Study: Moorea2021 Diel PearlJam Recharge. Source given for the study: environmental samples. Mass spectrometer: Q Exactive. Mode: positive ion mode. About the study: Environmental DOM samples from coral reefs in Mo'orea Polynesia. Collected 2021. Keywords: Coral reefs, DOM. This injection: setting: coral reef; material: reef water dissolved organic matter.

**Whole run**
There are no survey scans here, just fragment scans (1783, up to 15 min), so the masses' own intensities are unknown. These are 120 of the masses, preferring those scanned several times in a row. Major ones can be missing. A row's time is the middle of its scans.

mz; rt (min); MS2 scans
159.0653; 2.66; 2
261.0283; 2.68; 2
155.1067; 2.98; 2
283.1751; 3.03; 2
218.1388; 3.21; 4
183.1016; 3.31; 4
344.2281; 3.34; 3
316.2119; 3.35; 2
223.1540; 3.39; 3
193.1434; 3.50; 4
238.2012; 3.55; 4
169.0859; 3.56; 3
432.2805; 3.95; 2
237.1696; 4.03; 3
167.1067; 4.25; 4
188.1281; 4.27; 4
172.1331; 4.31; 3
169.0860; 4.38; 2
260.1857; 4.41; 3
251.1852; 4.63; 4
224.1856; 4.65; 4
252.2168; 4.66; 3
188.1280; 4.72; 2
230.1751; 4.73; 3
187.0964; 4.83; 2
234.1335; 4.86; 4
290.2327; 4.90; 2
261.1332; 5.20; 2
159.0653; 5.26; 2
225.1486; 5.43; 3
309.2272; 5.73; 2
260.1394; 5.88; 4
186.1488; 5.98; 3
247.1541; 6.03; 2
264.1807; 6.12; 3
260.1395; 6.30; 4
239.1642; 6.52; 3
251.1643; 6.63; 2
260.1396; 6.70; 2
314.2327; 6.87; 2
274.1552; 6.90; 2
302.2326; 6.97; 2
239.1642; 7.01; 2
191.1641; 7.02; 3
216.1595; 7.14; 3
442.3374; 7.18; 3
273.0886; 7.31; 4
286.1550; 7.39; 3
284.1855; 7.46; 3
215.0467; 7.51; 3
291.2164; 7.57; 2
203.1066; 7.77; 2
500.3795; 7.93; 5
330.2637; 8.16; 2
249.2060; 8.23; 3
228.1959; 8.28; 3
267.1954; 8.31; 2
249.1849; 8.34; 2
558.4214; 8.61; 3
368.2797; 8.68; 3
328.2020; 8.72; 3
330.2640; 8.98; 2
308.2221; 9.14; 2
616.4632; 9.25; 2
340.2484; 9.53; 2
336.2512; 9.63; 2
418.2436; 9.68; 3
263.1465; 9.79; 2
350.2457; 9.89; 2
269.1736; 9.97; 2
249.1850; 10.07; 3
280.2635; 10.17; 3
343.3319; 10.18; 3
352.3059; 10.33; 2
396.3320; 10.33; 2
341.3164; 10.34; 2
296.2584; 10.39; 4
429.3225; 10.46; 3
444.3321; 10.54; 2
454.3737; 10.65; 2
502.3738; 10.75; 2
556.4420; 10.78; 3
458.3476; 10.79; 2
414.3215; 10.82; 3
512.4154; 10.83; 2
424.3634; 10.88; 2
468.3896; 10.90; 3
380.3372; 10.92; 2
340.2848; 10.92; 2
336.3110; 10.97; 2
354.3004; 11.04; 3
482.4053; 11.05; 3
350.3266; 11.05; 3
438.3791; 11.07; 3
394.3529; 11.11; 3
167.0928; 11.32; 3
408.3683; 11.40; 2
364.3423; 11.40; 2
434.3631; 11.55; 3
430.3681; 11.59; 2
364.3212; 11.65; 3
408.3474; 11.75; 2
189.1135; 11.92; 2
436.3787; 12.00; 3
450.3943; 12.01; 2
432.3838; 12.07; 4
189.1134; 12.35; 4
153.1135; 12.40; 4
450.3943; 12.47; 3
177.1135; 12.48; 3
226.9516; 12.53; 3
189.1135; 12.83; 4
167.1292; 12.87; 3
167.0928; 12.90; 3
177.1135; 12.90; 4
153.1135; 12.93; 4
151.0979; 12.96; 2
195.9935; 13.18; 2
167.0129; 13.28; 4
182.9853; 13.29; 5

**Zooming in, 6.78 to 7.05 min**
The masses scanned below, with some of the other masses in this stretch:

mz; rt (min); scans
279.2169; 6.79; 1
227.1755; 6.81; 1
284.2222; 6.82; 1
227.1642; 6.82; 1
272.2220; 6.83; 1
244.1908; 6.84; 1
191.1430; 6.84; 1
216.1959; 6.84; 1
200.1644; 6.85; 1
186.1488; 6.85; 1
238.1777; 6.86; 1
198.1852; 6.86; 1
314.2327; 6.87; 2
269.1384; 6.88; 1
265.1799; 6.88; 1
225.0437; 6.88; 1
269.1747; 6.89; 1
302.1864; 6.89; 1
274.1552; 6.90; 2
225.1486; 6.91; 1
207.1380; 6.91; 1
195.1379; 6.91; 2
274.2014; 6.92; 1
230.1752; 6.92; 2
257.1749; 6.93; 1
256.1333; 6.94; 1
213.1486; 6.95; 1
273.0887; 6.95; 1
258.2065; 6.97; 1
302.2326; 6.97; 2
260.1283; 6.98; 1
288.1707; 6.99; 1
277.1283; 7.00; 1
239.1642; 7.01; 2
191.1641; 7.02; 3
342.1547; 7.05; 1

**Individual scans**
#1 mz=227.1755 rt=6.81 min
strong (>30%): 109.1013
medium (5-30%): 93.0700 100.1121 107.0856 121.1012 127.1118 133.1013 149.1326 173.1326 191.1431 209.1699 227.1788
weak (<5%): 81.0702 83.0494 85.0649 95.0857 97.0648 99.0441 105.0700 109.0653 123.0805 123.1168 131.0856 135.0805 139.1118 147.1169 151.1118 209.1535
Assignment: Best ion formula, uncertain: C12H23N2O2+. Confidence 0.67.
Peak formulas, by exact mass:
  151.1118 C10H15O+
  149.1326 C11H17+
  135.0805 C9H11O+
  133.1013 C10H13+
  127.1118 C8H15O+
  121.1012 C9H13+
  109.1013 C8H13+
  107.0856 C8H11+
  100.1121 C6H14N+
  93.0700 C7H9+
Ranked candidates for C12H22N2O2 [M+H]+:
  1,8-diazacyclotetradecane-2,7-dione, O=C1CCCCC(=O)NCCCCCCN1: 10%
  not listed: 90%

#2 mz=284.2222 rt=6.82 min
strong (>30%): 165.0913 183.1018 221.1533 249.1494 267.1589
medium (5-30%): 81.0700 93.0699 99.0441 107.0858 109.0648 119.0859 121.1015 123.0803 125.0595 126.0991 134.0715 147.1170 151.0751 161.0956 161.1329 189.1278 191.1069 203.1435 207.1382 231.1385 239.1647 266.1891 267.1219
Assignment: Best ion formula, uncertain: C16H30NO3+. Confidence 0.75.
Peak formulas, by exact mass:
  239.1647 C14H23O3+
  221.1533 C14H21O2+
  207.1382 C13H19O2+
  203.1435 C14H19O+
  189.1278 C13H17O+
  183.1018 C10H15O3+
  151.0751 C9H11O2+
  147.1170 C11H15+
  125.0595 C7H9O2+
  123.0803 C8H11O+
  121.1015 C9H13+
  119.0859 C9H11+
  109.0648 C7H9O+
  107.0858 C8H11+
  99.0441 C5H7O2+
  93.0699 C7H9+
  81.0700 C6H9+

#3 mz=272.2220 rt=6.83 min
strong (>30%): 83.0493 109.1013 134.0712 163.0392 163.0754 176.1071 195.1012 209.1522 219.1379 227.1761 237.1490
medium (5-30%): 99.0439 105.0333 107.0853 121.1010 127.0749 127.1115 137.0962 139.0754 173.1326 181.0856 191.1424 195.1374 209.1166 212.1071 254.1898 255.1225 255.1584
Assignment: Best ion formula, uncertain: C15H30NO3+.

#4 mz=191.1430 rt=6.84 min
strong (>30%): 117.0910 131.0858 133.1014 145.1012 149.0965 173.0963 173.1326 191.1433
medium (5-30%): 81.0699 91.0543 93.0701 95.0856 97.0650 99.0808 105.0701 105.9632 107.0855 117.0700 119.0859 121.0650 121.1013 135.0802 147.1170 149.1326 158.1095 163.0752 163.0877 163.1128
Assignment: The ion is C13H19O+. Confidence 1.00.
Peak formulas, by exact mass:
  191.1433 precursor
  173.1326 C13H17+
  163.1128 C11H15O+
  149.1326 C11H17+
  149.0965 C10H13O+
  147.1170 C11H15+
  145.1012 C11H13+
  135.0802 C9H11O+
  133.1014 C10H13+
  131.0858 C10H11+
  121.1013 C9H13+
  121.0650 C8H9O+
  119.0859 C9H11+
  117.0700 C9H9+
  107.0855 C8H11+
  105.0701 C8H9+
  99.0808 C6H11O+
  97.0650 C6H9O+
  95.0856 C7H11+
  93.0701 C7H9+
  91.0543 C7H7+
  81.0699 C6H9+

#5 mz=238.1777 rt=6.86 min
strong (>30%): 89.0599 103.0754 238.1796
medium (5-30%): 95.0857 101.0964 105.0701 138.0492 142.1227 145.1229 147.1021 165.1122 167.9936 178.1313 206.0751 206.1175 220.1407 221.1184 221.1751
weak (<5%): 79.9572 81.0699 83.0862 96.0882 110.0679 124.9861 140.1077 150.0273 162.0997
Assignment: C12H25NNaO2+; most likely C12H25NO2 as [M+Na]+. No structure assigned. This ion alone may not settle the call. Confidence 0.83.
Peak formulas, by exact mass:
  238.1796 precursor
  145.1229 C8H17O2+
  142.1227 C8H16NO+
  140.1077 C8H14NO+
  105.0701 C8H9+
  103.0754 C5H11O2+
  101.0964 C6H13O+
  95.0857 C7H11+
  83.0862 C6H11+
  81.0699 C6H9+

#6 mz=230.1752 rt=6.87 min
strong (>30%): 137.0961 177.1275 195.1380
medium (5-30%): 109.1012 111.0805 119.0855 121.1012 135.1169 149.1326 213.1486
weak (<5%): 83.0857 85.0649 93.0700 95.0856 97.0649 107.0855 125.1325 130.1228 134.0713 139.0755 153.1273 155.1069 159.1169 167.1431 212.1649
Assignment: C12H24NO3+; most likely C12H20O3 as [M+NH4]+. No structure assigned. Confidence 0.97.
Peak formulas, by exact mass:
  213.1486 C12H21O3+
  195.1380 C12H19O2+
  177.1275 C12H17O+
  159.1169 C12H15+
  149.1326 C11H17+
  137.0961 C9H13O+
  135.1169 C10H15+
  121.1012 C9H13+
  119.0855 C9H11+
  111.0805 C7H11O+
  109.1012 C8H13+

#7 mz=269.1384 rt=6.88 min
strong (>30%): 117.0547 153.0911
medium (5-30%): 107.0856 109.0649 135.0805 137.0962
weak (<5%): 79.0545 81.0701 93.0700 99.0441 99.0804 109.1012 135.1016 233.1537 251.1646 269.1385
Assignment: Best ion formula, uncertain: C14H21O5+. Confidence 0.87.
Peak formulas, by exact mass:
  269.1385 precursor
  153.0911 C9H13O2+
  137.0962 C9H13O+
  135.0805 C9H11O+
  117.0547 C5H9O3+
  109.0649 C7H9O+
  107.0856 C8H11+

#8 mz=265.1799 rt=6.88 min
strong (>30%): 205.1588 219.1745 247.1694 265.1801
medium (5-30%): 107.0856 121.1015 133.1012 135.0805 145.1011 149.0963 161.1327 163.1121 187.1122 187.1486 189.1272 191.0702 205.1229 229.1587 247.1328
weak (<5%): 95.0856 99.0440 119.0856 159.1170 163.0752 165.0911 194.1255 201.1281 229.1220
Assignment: The ion is C16H25O3+. Confidence 0.99.
Peak formulas, by exact mass:
  265.1801 precursor
  247.1694 C16H23O2+
  229.1587 C16H21O+
  219.1745 C15H23O+
  205.1588 C14H21O+
  205.1229 C13H17O2+
  201.1281 C14H17O+
  189.1272 C13H17O+
  187.1486 C14H19+
  187.1122 C13H15O+
  165.0911 C10H13O2+
  163.1121 C11H15O+
  163.0752 C10H11O2+
  161.1327 C12H17+
  159.1170 C12H15+
  149.0963 C10H13O+
  145.1011 C11H13+
  135.0805 C9H11O+
  133.1012 C10H13+
  121.1015 C9H13+
  119.0856 C9H11+
  107.0856 C8H11+
  99.0440 C5H7O2+
  95.0856 C7H11+

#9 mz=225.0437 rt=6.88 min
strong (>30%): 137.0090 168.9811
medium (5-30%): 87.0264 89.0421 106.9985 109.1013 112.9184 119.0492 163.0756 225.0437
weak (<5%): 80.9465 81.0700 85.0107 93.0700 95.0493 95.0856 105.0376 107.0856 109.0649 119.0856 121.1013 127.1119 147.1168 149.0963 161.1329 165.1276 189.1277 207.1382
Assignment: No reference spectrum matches. Ranked ion formulas (unconfirmed): C8H9N4O2S+ 0.10. Mass differences fit C4H8 to 168.9811.

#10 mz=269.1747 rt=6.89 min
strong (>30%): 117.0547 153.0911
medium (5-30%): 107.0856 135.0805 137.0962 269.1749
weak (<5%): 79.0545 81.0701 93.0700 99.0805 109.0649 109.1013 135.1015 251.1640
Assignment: The ion is C15H25O4+. Confidence 0.98.
Peak formulas, by exact mass:
  269.1749 precursor
  153.0911 C9H13O2+
  137.0962 C9H13O+
  135.0805 C9H11O+
  117.0547 C5H9O3+
  109.0649 C7H9O+
  107.0856 C8H11+
Ranked candidates for C15H24O4 [M+H]+:
  CCC(C)(C)C(=O)OC1(C)CCC2CC1(C)OC2=O: 13%
  OC1CCC2(CC1)OCC(C1CCC3OC3C1)CO2: 11%
  CC(=O)OCC1COC(C=C(C)CCC=C(C)C)O1 (in silico): 5%
  OC1CCCC2(C1)OOC1(O2)C2CCCC1CCC2: 5%
  not listed: 66%

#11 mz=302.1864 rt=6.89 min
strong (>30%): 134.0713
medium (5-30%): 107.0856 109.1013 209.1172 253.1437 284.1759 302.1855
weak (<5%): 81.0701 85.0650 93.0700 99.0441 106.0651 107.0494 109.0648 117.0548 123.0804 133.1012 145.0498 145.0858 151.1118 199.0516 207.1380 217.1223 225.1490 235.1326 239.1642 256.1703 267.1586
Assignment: C17H24N3O2+; most likely C17H23N3O2 as [M+H]+. No structure assigned. Confidence 0.77.
Peak formulas, by exact mass:
  302.1855 precursor
  284.1759 C17H22N3O+
  207.1380 C13H19O2+
  151.1118 C10H15O+
  134.0713 C7H8N3+
  109.1013 C8H13+
  107.0856 C8H11+

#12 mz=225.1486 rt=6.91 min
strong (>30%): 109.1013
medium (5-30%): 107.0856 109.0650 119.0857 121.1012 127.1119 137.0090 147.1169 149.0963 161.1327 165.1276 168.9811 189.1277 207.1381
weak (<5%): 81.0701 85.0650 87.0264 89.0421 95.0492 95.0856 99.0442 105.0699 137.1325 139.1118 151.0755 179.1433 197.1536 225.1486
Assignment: The ion is C13H21O3+. Confidence 1.00.
Peak formulas, by exact mass:
  225.1486 precursor
  207.1381 C13H19O2+
  189.1277 C13H17O+
  165.1276 C11H17O+
  161.1327 C12H17+
  149.0963 C10H13O+
  147.1169 C11H15+
  139.1118 C9H15O+
  127.1119 C8H15O+
  121.1012 C9H13+
  119.0857 C9H11+
  109.1013 C8H13+
  109.0650 C7H9O+
  107.0856 C8H11+
  95.0492 C6H7O+
  85.0650 C5H9O+
  81.0701 C6H9+

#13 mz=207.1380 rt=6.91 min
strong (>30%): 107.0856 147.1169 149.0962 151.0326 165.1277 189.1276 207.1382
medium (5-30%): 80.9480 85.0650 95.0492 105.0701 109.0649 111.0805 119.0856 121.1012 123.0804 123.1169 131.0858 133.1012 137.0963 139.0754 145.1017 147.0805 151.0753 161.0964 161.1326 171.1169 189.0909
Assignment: The ion is C13H19O2+. Confidence 1.00.
Peak formulas, by exact mass:
  207.1382 precursor
  189.1276 C13H17O+
  171.1169 C13H15+
  165.1277 C11H17O+
  161.1326 C12H17+
  161.0964 C11H13O+
  151.0753 C9H11O2+
  149.0962 C10H13O+
  147.1169 C11H15+
  147.0805 C10H11O+
  145.1017 C11H13+
  139.0754 C8H11O2+
  137.0963 C9H13O+
  133.1012 C10H13+
  131.0858 C10H11+
  123.1169 C9H15+
  123.0804 C8H11O+
  121.1012 C9H13+
  119.0856 C9H11+
  111.0805 C7H11O+
  109.0649 C7H9O+
  107.0856 C8H11+
  105.0701 C8H9+
  95.0492 C6H7O+
  85.0650 C5H9O+

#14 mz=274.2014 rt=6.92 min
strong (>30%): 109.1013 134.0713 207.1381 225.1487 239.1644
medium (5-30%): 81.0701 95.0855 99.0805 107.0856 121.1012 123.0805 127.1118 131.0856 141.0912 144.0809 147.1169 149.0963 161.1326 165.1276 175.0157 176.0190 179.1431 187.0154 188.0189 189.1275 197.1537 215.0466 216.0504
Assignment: C14H28NO4+; most likely C14H24O4 as [M+NH4]+. No structure assigned. Confidence 0.96.
Peak formulas, by exact mass:
  239.1644 C14H23O3+
  225.1487 C13H21O3+
  207.1381 C13H19O2+
  197.1537 C12H21O2+
  189.1275 C13H17O+
  179.1431 C12H19O+
  165.1276 C11H17O+
  161.1326 C12H17+
  149.0963 C10H13O+
  147.1169 C11H15+
  141.0912 C8H13O2+
  131.0856 C10H11+
  127.1118 C8H15O+
  123.0805 C8H11O+
  121.1012 C9H13+
  109.1013 C8H13+
  107.0856 C8H11+
  99.0805 C6H11O+
  95.0855 C7H11+
  81.0701 C6H9+

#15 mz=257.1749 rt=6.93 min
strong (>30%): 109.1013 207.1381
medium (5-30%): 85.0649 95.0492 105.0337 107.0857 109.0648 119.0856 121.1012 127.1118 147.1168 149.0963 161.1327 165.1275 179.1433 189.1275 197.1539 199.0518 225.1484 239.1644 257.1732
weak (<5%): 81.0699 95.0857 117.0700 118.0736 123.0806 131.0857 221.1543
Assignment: Elutes with scan 14, and together they fit one molecule, C14H24O4, as [M+NH4]+ there and [M+H]+ here. So this ion is probably C14H25O4+.
Peak formulas, by exact mass:
  257.1732 precursor
  239.1644 C14H23O3+
  225.1484 C13H21O3+
  207.1381 C13H19O2+
  197.1539 C12H21O2+
  189.1275 C13H17O+
  179.1433 C12H19O+
  165.1275 C11H17O+
  161.1327 C12H17+
  147.1168 C11H15+
  127.1118 C8H15O+
  121.1012 C9H13+
  119.0856 C9H11+
  109.1013 C8H13+
  109.0648 C7H9O+
  107.0857 C8H11+
  105.0337 C7H5O+
  95.0492 C6H7O+
  85.0649 C5H9O+

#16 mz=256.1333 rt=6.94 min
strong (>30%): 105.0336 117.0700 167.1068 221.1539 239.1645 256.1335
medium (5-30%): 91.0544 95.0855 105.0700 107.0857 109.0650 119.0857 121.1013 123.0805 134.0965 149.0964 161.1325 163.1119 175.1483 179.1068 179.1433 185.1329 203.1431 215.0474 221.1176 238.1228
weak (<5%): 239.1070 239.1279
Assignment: Tentatively N-Benzoyl-L-phenylalaninol, O=C(NC(CO)Cc1ccccc1)c1ccccc1 or a related isomer (C16H17NO2, [M+H]+). Confidence 0.70.
Peak formulas, by exact mass:
  256.1335 precursor
  239.1070 C16H15O2+
  238.1228 C16H16NO+
  185.1329 C14H17+
  179.1068 C11H15O2+
  167.1068 C10H15O2+
  163.1119 C11H15O+
  149.0964 C10H13O+
  134.0965 C9H12N+
  123.0805 C8H11O+
  121.1013 C9H13+
  119.0857 C9H11+
  117.0700 C9H9+
  109.0650 C7H9O+
  107.0857 C8H11+
  105.0700 C8H9+
  105.0336 C7H5O+
  95.0855 C7H11+
  91.0544 C7H7+
Ranked candidates for C16H17NO2 [M+H]+:
  N-Benzoyl-L-phenylalaninol, O=C(NC(CO)Cc1ccccc1)c1ccccc1: 22%
  not listed: 78%

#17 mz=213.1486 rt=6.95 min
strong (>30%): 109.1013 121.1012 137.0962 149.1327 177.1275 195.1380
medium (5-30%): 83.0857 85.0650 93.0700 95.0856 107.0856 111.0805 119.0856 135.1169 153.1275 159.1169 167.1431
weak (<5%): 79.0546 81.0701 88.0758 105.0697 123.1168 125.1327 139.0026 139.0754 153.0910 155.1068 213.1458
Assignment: Appears at about the same time as scan 6, and together they fit one molecule, C12H20O3, as [M+NH4]+ there and [M+H]+ here. So this ion is probably C12H21O3+.
Peak formulas, by exact mass:
  195.1380 C12H19O2+
  177.1275 C12H17O+
  167.1431 C11H19O+
  159.1169 C12H15+
  153.1275 C10H17O+
  153.0910 C9H13O2+
  149.1327 C11H17+
  139.0754 C8H11O2+
  137.0962 C9H13O+
  135.1169 C10H15+
  125.1327 C9H17+
  123.1168 C9H15+
  121.1012 C9H13+
  119.0856 C9H11+
  111.0805 C7H11O+
  109.1013 C8H13+
  107.0856 C8H11+
  105.0697 C8H9+
  95.0856 C7H11+
  93.0700 C7H9+
  81.0701 C6H9+
  79.0546 C6H7+

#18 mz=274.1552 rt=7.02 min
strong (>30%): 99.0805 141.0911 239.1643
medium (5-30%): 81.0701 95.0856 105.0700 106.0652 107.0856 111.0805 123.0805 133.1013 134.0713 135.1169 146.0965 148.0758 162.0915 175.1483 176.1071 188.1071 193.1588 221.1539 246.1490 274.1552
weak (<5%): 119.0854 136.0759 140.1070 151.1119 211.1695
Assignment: Best ion formula, uncertain: C15H20N3O2+. Confidence 0.81.
Peak formulas, by exact mass:
  274.1552 precursor
  188.1071 C12H14NO+
  176.1071 C11H14NO+
  175.1483 C13H19+
  162.0915 C10H12NO+
  151.1119 C10H15O+
  148.0758 C9H10NO+
  146.0965 C10H12N+
  141.0911 C8H13O2+
  140.1070 C8H14NO+
  135.1169 C10H15+
  134.0713 C7H8N3+
  133.1013 C10H13+
  123.0805 C8H11O+
  111.0805 C7H11O+
  107.0856 C8H11+
  106.0652 C7H8N+
  105.0700 C8H9+
  99.0805 C6H11O+
  95.0856 C7H11+
  81.0701 C6H9+

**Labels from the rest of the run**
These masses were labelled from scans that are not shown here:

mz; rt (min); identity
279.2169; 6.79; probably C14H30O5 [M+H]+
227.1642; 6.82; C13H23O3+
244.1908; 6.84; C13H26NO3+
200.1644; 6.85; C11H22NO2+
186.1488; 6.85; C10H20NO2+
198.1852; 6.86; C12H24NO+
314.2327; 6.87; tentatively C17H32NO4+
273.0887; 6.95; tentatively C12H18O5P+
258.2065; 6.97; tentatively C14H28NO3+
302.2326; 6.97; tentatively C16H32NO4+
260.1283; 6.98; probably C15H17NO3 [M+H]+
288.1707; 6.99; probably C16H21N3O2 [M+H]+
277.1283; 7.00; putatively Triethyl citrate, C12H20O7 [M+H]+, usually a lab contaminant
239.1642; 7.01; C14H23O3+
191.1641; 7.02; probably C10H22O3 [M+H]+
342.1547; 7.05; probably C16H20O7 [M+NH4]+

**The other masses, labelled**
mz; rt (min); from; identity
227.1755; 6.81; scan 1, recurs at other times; tentatively C12H23N2O2+ (perhaps background, or a peak's tail)
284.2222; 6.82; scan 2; tentatively C16H30NO3+
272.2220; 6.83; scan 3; tentatively C15H30NO3+
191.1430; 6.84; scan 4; C13H19O+
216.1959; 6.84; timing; probably [M+H]+ of the molecule that gives 238.1777 (C12H25NO2)
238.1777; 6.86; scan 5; probably C12H25NO2 [M+Na]+
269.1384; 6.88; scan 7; tentatively C14H21O5+
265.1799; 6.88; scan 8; C16H25O3+
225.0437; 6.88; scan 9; not assigned
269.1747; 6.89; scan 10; C15H25O4+
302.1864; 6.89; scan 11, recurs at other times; probably C17H23N3O2 [M+H]+ (perhaps background, or a peak's tail)
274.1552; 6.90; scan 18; tentatively C15H20N3O2+
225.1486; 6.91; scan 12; C13H21O3+
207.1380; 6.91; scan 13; C13H19O2+
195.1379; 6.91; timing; probably [M+H-H2O]+ of the molecule that gives 213.1486 (C12H20O3)
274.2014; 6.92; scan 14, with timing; probably [M+NH4]+ of the molecule that gives 257.1749 (C14H24O4)
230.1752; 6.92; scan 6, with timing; probably [M+NH4]+ of the molecule that gives 213.1486 (C12H20O3)
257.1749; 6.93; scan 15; probably C14H24O4 [M+H]+
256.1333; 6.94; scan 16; tentatively N-Benzoyl-L-phenylalaninol or an isomer, C16H17NO2 [M+H]+
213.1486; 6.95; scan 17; probably C12H20O3 [M+H]+

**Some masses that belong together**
- At 6.86 min, 2 masses probably come from one molecule, C12H25NO2: 238.1777 [M+Na]+ and 216.1959 [M+H]+.
- At 6.93 min, 2 masses probably come from one molecule, C14H24O4: 257.1749 [M+H]+ and 274.2014 [M+NH4]+.
- At 6.95 min, 3 masses probably come from one molecule, C12H20O3: 213.1486 [M+H]+, 230.1752 [M+NH4]+ and 195.1379 [M+H-H2O]+.